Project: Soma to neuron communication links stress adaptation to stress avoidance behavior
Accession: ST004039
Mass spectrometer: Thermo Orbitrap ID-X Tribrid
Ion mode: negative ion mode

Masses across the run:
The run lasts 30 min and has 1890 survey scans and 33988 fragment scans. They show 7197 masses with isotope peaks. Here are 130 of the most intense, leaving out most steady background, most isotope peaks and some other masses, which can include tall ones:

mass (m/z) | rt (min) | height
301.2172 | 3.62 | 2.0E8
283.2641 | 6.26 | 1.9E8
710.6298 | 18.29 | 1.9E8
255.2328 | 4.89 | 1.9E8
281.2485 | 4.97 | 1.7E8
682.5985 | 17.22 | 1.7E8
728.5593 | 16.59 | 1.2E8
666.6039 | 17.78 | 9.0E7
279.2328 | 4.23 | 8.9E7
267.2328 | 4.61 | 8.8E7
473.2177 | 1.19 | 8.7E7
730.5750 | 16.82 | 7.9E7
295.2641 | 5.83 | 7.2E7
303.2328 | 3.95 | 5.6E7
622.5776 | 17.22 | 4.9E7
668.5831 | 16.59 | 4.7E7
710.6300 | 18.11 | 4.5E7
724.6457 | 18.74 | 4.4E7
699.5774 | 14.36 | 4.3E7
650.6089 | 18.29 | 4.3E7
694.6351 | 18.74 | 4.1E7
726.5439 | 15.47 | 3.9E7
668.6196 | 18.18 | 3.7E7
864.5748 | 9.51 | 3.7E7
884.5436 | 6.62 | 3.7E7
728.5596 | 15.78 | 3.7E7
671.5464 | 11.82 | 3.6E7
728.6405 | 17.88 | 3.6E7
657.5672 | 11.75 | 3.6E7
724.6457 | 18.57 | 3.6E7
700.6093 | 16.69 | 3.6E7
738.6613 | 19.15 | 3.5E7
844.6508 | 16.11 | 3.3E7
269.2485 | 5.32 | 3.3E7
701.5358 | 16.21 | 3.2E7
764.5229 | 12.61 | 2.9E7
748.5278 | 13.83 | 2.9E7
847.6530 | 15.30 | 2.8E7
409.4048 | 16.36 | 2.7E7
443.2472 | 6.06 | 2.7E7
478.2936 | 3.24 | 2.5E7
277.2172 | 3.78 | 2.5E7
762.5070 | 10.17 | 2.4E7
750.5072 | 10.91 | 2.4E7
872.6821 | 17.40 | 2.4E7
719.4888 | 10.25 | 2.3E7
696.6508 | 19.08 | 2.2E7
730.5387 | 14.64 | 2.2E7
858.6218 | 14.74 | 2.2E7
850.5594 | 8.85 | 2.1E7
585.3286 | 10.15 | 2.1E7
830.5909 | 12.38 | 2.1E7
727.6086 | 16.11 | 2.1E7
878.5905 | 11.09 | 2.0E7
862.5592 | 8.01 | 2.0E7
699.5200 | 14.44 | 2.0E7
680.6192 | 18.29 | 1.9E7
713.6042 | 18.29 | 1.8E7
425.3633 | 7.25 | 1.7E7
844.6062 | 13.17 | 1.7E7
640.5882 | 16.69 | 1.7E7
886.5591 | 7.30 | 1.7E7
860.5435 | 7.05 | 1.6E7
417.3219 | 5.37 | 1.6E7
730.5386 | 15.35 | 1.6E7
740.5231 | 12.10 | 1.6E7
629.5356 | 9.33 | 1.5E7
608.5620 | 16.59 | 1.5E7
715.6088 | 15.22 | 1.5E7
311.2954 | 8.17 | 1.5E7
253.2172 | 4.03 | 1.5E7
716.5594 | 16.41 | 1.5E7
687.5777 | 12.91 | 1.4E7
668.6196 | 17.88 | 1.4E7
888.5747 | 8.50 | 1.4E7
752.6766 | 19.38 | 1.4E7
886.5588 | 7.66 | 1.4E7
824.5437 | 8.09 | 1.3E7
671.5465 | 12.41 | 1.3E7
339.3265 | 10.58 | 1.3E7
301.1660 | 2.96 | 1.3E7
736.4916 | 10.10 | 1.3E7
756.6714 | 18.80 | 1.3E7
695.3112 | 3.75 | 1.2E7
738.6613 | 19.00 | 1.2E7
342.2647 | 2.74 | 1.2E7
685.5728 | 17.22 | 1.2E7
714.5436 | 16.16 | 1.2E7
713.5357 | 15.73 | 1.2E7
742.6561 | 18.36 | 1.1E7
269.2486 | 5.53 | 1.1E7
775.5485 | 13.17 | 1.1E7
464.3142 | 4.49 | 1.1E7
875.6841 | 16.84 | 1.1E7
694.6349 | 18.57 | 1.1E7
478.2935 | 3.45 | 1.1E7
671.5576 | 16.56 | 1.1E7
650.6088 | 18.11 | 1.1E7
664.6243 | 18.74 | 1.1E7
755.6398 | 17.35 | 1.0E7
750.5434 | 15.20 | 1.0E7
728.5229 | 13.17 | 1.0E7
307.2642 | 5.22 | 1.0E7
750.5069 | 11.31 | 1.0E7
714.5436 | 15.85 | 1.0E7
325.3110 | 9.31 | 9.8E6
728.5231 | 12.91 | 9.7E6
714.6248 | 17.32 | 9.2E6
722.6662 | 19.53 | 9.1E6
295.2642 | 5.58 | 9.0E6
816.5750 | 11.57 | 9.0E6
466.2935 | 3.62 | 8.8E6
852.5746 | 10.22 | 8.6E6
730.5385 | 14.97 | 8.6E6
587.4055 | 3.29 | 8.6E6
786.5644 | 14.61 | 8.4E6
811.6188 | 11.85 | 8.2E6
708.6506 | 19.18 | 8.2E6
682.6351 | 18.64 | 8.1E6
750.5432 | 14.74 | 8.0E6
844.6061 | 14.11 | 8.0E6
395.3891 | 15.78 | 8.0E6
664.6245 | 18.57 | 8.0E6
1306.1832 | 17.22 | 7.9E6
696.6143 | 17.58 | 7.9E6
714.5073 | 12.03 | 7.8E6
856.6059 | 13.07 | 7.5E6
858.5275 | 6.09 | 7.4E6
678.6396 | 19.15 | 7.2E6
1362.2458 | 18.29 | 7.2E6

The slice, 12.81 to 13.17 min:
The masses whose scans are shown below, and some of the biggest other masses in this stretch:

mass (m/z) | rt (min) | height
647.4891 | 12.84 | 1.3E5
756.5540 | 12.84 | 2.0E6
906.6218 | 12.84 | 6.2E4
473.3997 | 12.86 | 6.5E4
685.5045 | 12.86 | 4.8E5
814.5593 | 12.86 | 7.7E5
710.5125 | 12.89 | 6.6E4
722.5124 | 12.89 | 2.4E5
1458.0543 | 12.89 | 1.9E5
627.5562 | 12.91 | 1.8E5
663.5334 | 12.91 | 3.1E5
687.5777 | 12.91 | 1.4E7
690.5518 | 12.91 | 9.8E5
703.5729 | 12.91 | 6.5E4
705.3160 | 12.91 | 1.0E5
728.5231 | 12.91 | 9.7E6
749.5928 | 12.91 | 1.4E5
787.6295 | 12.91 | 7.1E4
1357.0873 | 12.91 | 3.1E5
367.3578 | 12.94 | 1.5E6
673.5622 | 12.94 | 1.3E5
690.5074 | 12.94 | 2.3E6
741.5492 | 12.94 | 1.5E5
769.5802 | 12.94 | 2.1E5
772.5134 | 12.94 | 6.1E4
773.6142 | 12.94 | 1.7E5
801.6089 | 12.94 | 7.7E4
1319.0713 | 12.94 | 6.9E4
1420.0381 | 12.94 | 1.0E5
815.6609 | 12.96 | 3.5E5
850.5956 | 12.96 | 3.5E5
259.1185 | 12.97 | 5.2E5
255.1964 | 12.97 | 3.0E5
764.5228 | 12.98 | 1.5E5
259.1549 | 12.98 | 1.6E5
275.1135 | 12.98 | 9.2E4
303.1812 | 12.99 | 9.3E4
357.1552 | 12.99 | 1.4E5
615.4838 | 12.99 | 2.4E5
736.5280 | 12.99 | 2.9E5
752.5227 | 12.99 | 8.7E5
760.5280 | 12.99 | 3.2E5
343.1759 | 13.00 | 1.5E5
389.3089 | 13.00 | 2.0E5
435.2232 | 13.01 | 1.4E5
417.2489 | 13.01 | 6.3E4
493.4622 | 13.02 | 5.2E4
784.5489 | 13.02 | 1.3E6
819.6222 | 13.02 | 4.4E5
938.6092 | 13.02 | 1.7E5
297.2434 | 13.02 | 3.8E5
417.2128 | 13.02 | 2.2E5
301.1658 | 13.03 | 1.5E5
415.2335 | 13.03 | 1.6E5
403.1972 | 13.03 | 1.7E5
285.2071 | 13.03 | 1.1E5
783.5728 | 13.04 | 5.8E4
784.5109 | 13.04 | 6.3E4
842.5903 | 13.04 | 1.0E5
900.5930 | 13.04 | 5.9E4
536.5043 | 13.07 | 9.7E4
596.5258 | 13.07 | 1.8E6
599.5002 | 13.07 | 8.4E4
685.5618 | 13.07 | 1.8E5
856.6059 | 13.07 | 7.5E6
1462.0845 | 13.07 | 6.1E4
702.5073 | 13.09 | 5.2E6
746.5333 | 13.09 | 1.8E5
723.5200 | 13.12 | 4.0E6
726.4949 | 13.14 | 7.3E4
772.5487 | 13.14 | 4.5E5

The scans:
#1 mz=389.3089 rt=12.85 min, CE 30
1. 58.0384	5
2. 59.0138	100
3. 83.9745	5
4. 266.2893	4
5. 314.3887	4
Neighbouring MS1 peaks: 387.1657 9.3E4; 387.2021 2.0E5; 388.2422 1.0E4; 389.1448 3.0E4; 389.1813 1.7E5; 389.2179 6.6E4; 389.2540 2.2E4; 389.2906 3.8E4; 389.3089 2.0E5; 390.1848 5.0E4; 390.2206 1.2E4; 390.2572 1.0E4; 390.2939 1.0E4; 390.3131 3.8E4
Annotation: Tentative formulas, best first: C22H45O3S- 0.28. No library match. The spectrum may be mixed.

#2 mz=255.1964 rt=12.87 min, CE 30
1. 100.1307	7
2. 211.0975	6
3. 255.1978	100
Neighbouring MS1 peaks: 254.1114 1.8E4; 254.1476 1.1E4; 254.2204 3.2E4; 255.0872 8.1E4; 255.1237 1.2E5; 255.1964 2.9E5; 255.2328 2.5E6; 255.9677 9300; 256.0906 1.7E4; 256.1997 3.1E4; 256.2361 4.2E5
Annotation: Ion formula probably C15H27O3-. This scan alone may not settle the call. The spectrum may be mixed.

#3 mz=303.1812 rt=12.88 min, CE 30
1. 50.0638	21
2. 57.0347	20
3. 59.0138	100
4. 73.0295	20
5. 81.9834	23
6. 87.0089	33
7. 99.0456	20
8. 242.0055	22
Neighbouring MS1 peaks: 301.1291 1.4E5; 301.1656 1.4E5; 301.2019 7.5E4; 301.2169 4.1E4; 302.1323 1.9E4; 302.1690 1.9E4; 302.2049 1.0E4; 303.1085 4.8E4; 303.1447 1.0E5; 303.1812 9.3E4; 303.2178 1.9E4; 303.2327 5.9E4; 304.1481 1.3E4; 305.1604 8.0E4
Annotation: Composition C15H27O6-; not identified further.

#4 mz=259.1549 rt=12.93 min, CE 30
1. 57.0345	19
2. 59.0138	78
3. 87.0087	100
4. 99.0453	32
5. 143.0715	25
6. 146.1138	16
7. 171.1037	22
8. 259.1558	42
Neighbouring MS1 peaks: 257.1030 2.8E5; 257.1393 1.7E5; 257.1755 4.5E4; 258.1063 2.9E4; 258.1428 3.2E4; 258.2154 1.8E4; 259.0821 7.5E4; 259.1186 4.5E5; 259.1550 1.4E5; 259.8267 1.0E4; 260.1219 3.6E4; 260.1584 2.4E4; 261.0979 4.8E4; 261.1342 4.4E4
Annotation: Assigned ions: 143.0715 C7H11O3-, 99.0453 C5H7O2-, 87.0087 C3H3O3-, 59.0138 C2H3O2-, 57.0345 C3H5O-. Composition C13H23O5-; not identified further.

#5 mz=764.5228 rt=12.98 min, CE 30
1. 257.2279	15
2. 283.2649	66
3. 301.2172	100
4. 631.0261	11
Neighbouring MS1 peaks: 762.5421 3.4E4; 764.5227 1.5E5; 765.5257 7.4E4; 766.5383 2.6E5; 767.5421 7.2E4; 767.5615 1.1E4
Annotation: Peaks explained: 301.2172 C20H29O2-, 283.2649 C18H35O2-, 257.2279 C19H29-. Ion C43H75NO8P-, likely [M-H]- of C43H76NO8P; structure open. Class: Glycerophospholipids.

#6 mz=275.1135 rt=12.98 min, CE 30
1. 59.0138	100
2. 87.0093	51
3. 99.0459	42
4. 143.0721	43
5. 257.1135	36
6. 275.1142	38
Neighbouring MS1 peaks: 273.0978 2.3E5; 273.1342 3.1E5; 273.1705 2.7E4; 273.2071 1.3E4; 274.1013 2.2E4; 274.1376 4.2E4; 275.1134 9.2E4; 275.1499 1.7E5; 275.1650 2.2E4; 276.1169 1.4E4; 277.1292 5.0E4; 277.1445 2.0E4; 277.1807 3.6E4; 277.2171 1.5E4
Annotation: Fragments: 143.0721 C7H11O3-, 99.0459 C5H7O2-, 87.0093 C3H3O3-, 59.0138 C2H3O2-. Composition C12H19O7-; not identified further.

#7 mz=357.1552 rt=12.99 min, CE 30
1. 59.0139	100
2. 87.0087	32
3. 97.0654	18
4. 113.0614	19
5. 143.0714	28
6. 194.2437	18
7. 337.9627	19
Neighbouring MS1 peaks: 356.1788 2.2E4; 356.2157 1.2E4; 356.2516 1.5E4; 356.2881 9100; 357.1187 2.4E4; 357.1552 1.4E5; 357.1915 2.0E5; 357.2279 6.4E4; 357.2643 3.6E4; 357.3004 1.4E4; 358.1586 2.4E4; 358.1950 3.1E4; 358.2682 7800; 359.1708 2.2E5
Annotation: Composition C17H25O8-; not identified further.

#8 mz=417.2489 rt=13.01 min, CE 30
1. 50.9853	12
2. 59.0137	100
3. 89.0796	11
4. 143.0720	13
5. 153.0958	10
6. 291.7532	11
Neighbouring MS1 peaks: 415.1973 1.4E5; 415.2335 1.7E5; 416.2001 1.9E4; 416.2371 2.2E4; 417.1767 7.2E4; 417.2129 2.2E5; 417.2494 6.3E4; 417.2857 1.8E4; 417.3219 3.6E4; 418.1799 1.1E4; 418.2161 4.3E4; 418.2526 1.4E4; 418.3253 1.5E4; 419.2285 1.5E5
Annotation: Fragments: 143.0720 C7H11O3-, 59.0137 C2H3O2-. Composition C21H37O8-; not identified further.

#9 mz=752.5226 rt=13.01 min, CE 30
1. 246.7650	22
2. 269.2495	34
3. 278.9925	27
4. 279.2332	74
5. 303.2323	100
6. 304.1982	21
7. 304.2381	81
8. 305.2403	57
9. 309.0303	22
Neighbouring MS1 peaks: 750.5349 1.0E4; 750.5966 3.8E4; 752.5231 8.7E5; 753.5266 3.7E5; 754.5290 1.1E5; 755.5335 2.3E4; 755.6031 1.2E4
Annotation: Peaks explained: 303.2323 C20H31O2-, 279.2332 C18H31O2-, 269.2495 C17H33O2-. Ion C42H75NO8P-, likely [M-H]- of C42H76NO8P; structure open. Class: Glycerophospholipids.

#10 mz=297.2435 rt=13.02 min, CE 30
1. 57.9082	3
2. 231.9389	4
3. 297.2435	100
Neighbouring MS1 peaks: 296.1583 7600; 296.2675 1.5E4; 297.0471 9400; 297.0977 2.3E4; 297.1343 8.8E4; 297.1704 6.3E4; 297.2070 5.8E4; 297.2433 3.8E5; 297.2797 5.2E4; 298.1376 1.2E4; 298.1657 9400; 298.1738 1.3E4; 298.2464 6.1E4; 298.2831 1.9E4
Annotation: Ion formula probably C18H33O3-. This scan alone may not settle the call.

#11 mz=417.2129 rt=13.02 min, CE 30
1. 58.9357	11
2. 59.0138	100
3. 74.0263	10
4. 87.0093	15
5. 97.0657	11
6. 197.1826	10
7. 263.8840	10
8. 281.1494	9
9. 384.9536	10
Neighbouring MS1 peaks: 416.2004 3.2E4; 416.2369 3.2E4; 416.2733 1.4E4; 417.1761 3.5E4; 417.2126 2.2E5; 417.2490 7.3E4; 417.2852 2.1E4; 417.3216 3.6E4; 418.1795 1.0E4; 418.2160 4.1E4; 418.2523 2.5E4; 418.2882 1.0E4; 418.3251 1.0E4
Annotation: Composition C20H33O9-; not identified further. This scan alone may not settle the call.

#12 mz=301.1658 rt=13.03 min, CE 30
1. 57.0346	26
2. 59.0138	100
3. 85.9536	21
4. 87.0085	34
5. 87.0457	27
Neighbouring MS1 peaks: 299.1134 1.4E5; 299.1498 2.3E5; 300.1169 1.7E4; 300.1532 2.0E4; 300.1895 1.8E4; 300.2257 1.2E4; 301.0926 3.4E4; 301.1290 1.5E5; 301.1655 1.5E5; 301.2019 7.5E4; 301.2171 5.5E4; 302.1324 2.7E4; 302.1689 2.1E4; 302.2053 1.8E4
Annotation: Fragments: 87.0457 C4H7O2-, 87.0085 C3H3O3-, 59.0138 C2H3O2-. Composition C15H25O6-; not identified further.

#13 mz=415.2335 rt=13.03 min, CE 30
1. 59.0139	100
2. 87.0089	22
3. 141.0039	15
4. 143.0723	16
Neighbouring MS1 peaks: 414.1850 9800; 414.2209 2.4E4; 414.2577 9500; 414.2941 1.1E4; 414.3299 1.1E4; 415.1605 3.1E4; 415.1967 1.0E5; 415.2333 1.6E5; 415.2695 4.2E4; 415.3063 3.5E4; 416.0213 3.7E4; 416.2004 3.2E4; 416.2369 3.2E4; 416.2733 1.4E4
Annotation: Fragment formulas: 143.0723 C7H11O3-, 87.0089 C3H3O3-, 59.0139 C2H3O2-. Composition C21H35O8-; not identified further.

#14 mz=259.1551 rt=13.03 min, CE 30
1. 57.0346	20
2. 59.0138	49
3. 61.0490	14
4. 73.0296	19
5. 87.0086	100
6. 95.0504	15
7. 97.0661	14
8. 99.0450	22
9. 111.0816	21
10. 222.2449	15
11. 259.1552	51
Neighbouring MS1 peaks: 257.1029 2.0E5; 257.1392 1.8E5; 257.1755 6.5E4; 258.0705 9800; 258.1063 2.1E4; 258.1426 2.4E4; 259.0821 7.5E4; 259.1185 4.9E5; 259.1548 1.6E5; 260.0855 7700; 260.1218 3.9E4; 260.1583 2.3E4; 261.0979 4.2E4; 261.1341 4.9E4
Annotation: Peaks explained: 111.0816 C7H11O-, 99.0450 C5H7O2-, 87.0086 C3H3O3-, 59.0138 C2H3O2-. Composition C13H23O5-; not identified further.

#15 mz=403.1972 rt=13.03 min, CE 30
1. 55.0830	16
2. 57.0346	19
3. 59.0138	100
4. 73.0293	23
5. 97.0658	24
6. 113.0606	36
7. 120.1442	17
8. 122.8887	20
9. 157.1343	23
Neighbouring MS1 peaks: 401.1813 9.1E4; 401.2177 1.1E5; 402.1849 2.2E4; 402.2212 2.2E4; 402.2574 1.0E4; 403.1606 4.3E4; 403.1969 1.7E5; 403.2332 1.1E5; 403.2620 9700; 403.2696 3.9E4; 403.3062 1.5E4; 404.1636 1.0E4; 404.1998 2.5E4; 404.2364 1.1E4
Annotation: Peaks explained: 113.0606 C6H9O2-, 97.0658 C6H9O-, 59.0138 C2H3O2-. Composition C19H31O9-; not identified further.

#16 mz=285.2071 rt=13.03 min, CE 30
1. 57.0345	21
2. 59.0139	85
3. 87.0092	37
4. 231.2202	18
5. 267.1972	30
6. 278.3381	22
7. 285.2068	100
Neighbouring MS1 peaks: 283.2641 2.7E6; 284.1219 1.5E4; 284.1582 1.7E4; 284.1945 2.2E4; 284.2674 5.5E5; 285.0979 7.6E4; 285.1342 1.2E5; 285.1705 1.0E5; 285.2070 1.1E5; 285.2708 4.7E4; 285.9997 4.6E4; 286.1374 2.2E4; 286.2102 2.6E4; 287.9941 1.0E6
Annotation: Composition C16H29O4-; not identified further.

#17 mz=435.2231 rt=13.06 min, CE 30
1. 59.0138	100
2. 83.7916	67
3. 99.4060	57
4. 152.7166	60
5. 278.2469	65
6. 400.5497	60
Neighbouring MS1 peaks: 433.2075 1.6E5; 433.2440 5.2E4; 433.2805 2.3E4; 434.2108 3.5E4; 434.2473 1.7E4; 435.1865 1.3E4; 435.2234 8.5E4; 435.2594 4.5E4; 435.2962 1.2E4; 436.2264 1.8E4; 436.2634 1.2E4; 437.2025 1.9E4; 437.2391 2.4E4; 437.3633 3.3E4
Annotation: Ion formula probably C20H35O10-. This scan alone may not settle the call. Much of the strong signal is not assigned to this ion.

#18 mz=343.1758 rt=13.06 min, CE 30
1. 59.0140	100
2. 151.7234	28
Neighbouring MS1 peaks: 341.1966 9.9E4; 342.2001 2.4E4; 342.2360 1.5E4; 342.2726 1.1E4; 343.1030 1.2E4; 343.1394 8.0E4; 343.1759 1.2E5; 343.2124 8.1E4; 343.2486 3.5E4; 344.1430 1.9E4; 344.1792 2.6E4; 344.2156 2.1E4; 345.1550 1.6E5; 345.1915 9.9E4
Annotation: Composition C17H27O7-; not identified further. This scan alone may not settle the call. The spectrum may be mixed.

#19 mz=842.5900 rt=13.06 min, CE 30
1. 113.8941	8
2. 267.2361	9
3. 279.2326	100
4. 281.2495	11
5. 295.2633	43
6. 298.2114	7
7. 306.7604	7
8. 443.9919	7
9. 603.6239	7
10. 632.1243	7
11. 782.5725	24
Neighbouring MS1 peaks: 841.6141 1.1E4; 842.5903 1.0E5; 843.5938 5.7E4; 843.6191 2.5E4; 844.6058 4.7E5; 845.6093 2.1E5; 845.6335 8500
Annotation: Fragments: 782.5725 C44H81NO8P-, 295.2633 C19H35O2-, 279.2326 C18H31O2-. Lipid: PC 18:2_19:1 (C45H84NO8P, [M+HCOO]-).

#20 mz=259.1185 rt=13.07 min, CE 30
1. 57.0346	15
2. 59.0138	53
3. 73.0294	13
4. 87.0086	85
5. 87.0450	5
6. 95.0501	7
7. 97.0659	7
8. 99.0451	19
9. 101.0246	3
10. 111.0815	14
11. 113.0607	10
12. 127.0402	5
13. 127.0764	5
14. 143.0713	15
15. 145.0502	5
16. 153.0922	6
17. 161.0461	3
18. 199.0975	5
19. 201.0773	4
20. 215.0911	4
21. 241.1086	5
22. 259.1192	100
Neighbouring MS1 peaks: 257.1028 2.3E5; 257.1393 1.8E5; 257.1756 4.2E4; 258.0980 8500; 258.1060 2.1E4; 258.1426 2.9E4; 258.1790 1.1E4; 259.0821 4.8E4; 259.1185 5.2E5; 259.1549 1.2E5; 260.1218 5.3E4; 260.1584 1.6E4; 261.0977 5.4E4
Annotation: Composition C12H19O6-; not identified further.

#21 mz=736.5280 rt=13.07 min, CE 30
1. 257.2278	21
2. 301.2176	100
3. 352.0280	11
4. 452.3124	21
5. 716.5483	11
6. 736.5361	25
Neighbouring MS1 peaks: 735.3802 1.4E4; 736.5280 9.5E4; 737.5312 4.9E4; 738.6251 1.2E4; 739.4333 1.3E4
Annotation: Assigned product ions: 301.2176 C20H29O2-, 257.2278 C19H29-. Ion formula probably C42H75NO7P-.

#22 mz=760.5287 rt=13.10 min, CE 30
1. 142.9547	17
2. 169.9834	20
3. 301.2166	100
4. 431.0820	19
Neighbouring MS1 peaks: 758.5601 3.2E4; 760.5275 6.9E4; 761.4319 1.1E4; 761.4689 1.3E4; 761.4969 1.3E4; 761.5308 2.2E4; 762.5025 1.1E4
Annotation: Ion formula probably C44H75NO7P-.

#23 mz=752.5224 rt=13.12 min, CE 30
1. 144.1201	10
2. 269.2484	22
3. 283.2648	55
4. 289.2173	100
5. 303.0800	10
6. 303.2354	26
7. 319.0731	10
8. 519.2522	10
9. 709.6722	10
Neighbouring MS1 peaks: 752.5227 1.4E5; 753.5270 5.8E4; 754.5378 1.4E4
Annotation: Ion C42H75NO8P-, likely [M-H]- of C42H76NO8P; structure open. Class: Glycerophospholipids.

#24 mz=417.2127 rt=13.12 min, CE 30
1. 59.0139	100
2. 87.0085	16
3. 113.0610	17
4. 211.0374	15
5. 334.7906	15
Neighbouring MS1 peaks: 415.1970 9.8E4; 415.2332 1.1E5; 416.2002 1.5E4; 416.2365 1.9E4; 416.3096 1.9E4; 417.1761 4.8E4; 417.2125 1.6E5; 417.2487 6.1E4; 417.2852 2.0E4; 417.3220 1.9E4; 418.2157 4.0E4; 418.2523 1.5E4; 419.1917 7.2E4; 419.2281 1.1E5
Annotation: Composition C20H33O9-; not identified further. This scan alone may not settle the call.

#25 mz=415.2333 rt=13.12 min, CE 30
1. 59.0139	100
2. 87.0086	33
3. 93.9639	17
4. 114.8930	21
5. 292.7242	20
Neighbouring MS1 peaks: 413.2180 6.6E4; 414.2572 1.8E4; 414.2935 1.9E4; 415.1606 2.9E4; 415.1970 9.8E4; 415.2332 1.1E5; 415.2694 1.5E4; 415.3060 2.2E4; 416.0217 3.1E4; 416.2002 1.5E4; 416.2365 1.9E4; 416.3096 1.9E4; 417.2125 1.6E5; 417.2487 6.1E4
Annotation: Composition C21H35O8-; not identified further.

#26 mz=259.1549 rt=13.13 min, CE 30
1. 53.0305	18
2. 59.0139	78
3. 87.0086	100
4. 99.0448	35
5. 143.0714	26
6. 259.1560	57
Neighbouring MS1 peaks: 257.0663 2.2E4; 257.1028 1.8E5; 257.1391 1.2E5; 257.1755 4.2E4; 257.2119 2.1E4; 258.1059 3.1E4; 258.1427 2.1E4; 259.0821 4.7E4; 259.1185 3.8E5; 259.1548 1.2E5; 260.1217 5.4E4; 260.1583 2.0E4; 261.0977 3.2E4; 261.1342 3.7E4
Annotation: Composition C13H23O5-; not identified further.

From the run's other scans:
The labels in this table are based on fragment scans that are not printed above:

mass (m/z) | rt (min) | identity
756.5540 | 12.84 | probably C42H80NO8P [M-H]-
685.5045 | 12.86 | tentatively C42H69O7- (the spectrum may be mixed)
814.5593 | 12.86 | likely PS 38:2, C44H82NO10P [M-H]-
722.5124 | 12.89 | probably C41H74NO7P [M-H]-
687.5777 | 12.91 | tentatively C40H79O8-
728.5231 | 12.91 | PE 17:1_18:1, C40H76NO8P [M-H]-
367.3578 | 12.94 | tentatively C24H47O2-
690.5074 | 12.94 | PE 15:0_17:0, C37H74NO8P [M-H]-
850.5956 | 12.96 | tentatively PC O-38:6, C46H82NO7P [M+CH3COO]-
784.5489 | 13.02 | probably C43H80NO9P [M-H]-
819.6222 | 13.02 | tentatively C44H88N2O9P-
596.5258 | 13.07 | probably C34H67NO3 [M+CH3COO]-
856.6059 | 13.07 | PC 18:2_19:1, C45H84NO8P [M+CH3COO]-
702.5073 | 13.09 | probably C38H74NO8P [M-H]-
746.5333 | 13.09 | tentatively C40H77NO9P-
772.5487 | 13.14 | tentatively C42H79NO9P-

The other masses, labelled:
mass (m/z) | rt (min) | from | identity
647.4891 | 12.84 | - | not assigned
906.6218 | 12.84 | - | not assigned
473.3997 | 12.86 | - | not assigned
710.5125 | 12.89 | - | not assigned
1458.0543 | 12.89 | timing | probably [2M-H]- of the molecule that gives 728.5231 (PE 17:1_18:1)
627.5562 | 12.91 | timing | probably [M-H]- of the molecule that gives 687.5777 (tentatively C38H76O6)
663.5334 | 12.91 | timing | probably [M+Cl]- of the molecule that gives 687.5777 (tentatively C38H76O6)
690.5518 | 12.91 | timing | probably [M+NO3]- of the molecule that gives 687.5777 (tentatively C38H76O6)
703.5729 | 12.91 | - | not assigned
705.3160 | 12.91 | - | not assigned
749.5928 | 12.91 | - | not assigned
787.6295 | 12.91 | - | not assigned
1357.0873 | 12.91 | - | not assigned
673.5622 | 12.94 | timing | probably [M+HCOO]- of the molecule that gives 687.5777 (tentatively C38H76O6)
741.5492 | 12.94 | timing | probably [M+CF3COO]- of the molecule that gives 687.5777 (tentatively C38H76O6)
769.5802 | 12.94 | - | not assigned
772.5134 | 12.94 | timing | probably [M-H+CH3COONa]- of the molecule that gives 690.5074 (PE 15:0_17:0)
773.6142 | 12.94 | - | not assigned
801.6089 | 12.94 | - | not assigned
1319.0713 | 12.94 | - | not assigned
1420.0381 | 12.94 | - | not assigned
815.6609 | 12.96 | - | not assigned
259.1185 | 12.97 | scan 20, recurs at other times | C12H19O6- (perhaps background, or a peak's tail)
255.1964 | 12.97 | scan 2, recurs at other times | tentatively C15H27O3- (the spectrum may be mixed) (perhaps background, or a peak's tail)
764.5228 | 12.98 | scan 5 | probably C43H76NO8P [M-H]-
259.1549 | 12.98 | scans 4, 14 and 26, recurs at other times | C13H23O5- (perhaps background, or a peak's tail)
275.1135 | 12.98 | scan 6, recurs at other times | C12H19O7- (perhaps background, or a peak's tail)
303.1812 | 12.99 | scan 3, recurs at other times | C15H27O6- (perhaps background, or a peak's tail)
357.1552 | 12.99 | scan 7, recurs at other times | C17H25O8- (perhaps background, or a peak's tail)
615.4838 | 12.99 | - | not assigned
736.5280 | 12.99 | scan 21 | tentatively C42H75NO7P-
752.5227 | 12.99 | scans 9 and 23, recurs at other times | probably C42H76NO8P [M-H]- (perhaps background, or a peak's tail)
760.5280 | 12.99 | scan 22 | tentatively C44H75NO7P-
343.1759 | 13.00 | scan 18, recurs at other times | probably C17H27O7- (the spectrum may be mixed) (perhaps background, or a peak's tail)
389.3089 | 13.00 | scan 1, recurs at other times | not assigned (perhaps background, or a peak's tail)
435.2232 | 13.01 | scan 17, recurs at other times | tentatively C20H35O10- (the spectrum may be mixed) (perhaps background, or a peak's tail)
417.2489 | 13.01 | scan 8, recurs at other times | C21H37O8- (perhaps background, or a peak's tail)
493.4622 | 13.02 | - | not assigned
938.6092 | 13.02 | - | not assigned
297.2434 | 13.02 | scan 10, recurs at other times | tentatively C18H33O3- (perhaps background, or a peak's tail)
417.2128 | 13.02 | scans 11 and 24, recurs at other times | probably C20H33O9- (perhaps background, or a peak's tail)
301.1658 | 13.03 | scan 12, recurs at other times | C15H25O6- (perhaps background, or a peak's tail)
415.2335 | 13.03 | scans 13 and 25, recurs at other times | C21H35O8- (perhaps background, or a peak's tail)
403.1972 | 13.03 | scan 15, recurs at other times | C19H31O9- (perhaps background, or a peak's tail)
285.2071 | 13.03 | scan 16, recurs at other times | C16H29O4- (perhaps background, or a peak's tail)
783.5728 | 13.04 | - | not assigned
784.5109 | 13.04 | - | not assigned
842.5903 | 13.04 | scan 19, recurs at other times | PC 18:2_19:1, C45H84NO8P [M+HCOO]- (perhaps background, or a peak's tail)
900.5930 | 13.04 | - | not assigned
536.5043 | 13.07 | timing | probably [M-H]- of the molecule that gives 596.5258 (C34H67NO3)
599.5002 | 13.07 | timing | probably [M+NO3]- of the molecule that gives 596.5258 (C34H67NO3)
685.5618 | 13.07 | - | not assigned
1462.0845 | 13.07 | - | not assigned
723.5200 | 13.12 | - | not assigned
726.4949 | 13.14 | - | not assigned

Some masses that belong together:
- At 12.91 min, 2 masses probably come from one molecule, PE 17:1_18:1 (C40H76NO8P): 728.5231 [M-H]- and 1458.0543 [2M-H]-.
- At 12.91 min, 6 masses probably come from one molecule, C38H76O6: 687.5777 [M+CH3COO]-, 627.5562 [M-H]-, 673.5622 [M+HCOO]-, 663.5334 [M+Cl]-, 690.5518 [M+NO3]- and 741.5492 [M+CF3COO]-.
- At 12.94 min, 2 masses probably come from one molecule, PE 15:0_17:0 (C37H74NO8P): 690.5074 [M-H]- and 772.5134 [M-H+CH3COONa]-.
- At 13.07 min, 3 masses probably come from one molecule, C34H67NO3: 596.5258 [M+CH3COO]-, 536.5043 [M-H]- and 599.5002 [M+NO3]-.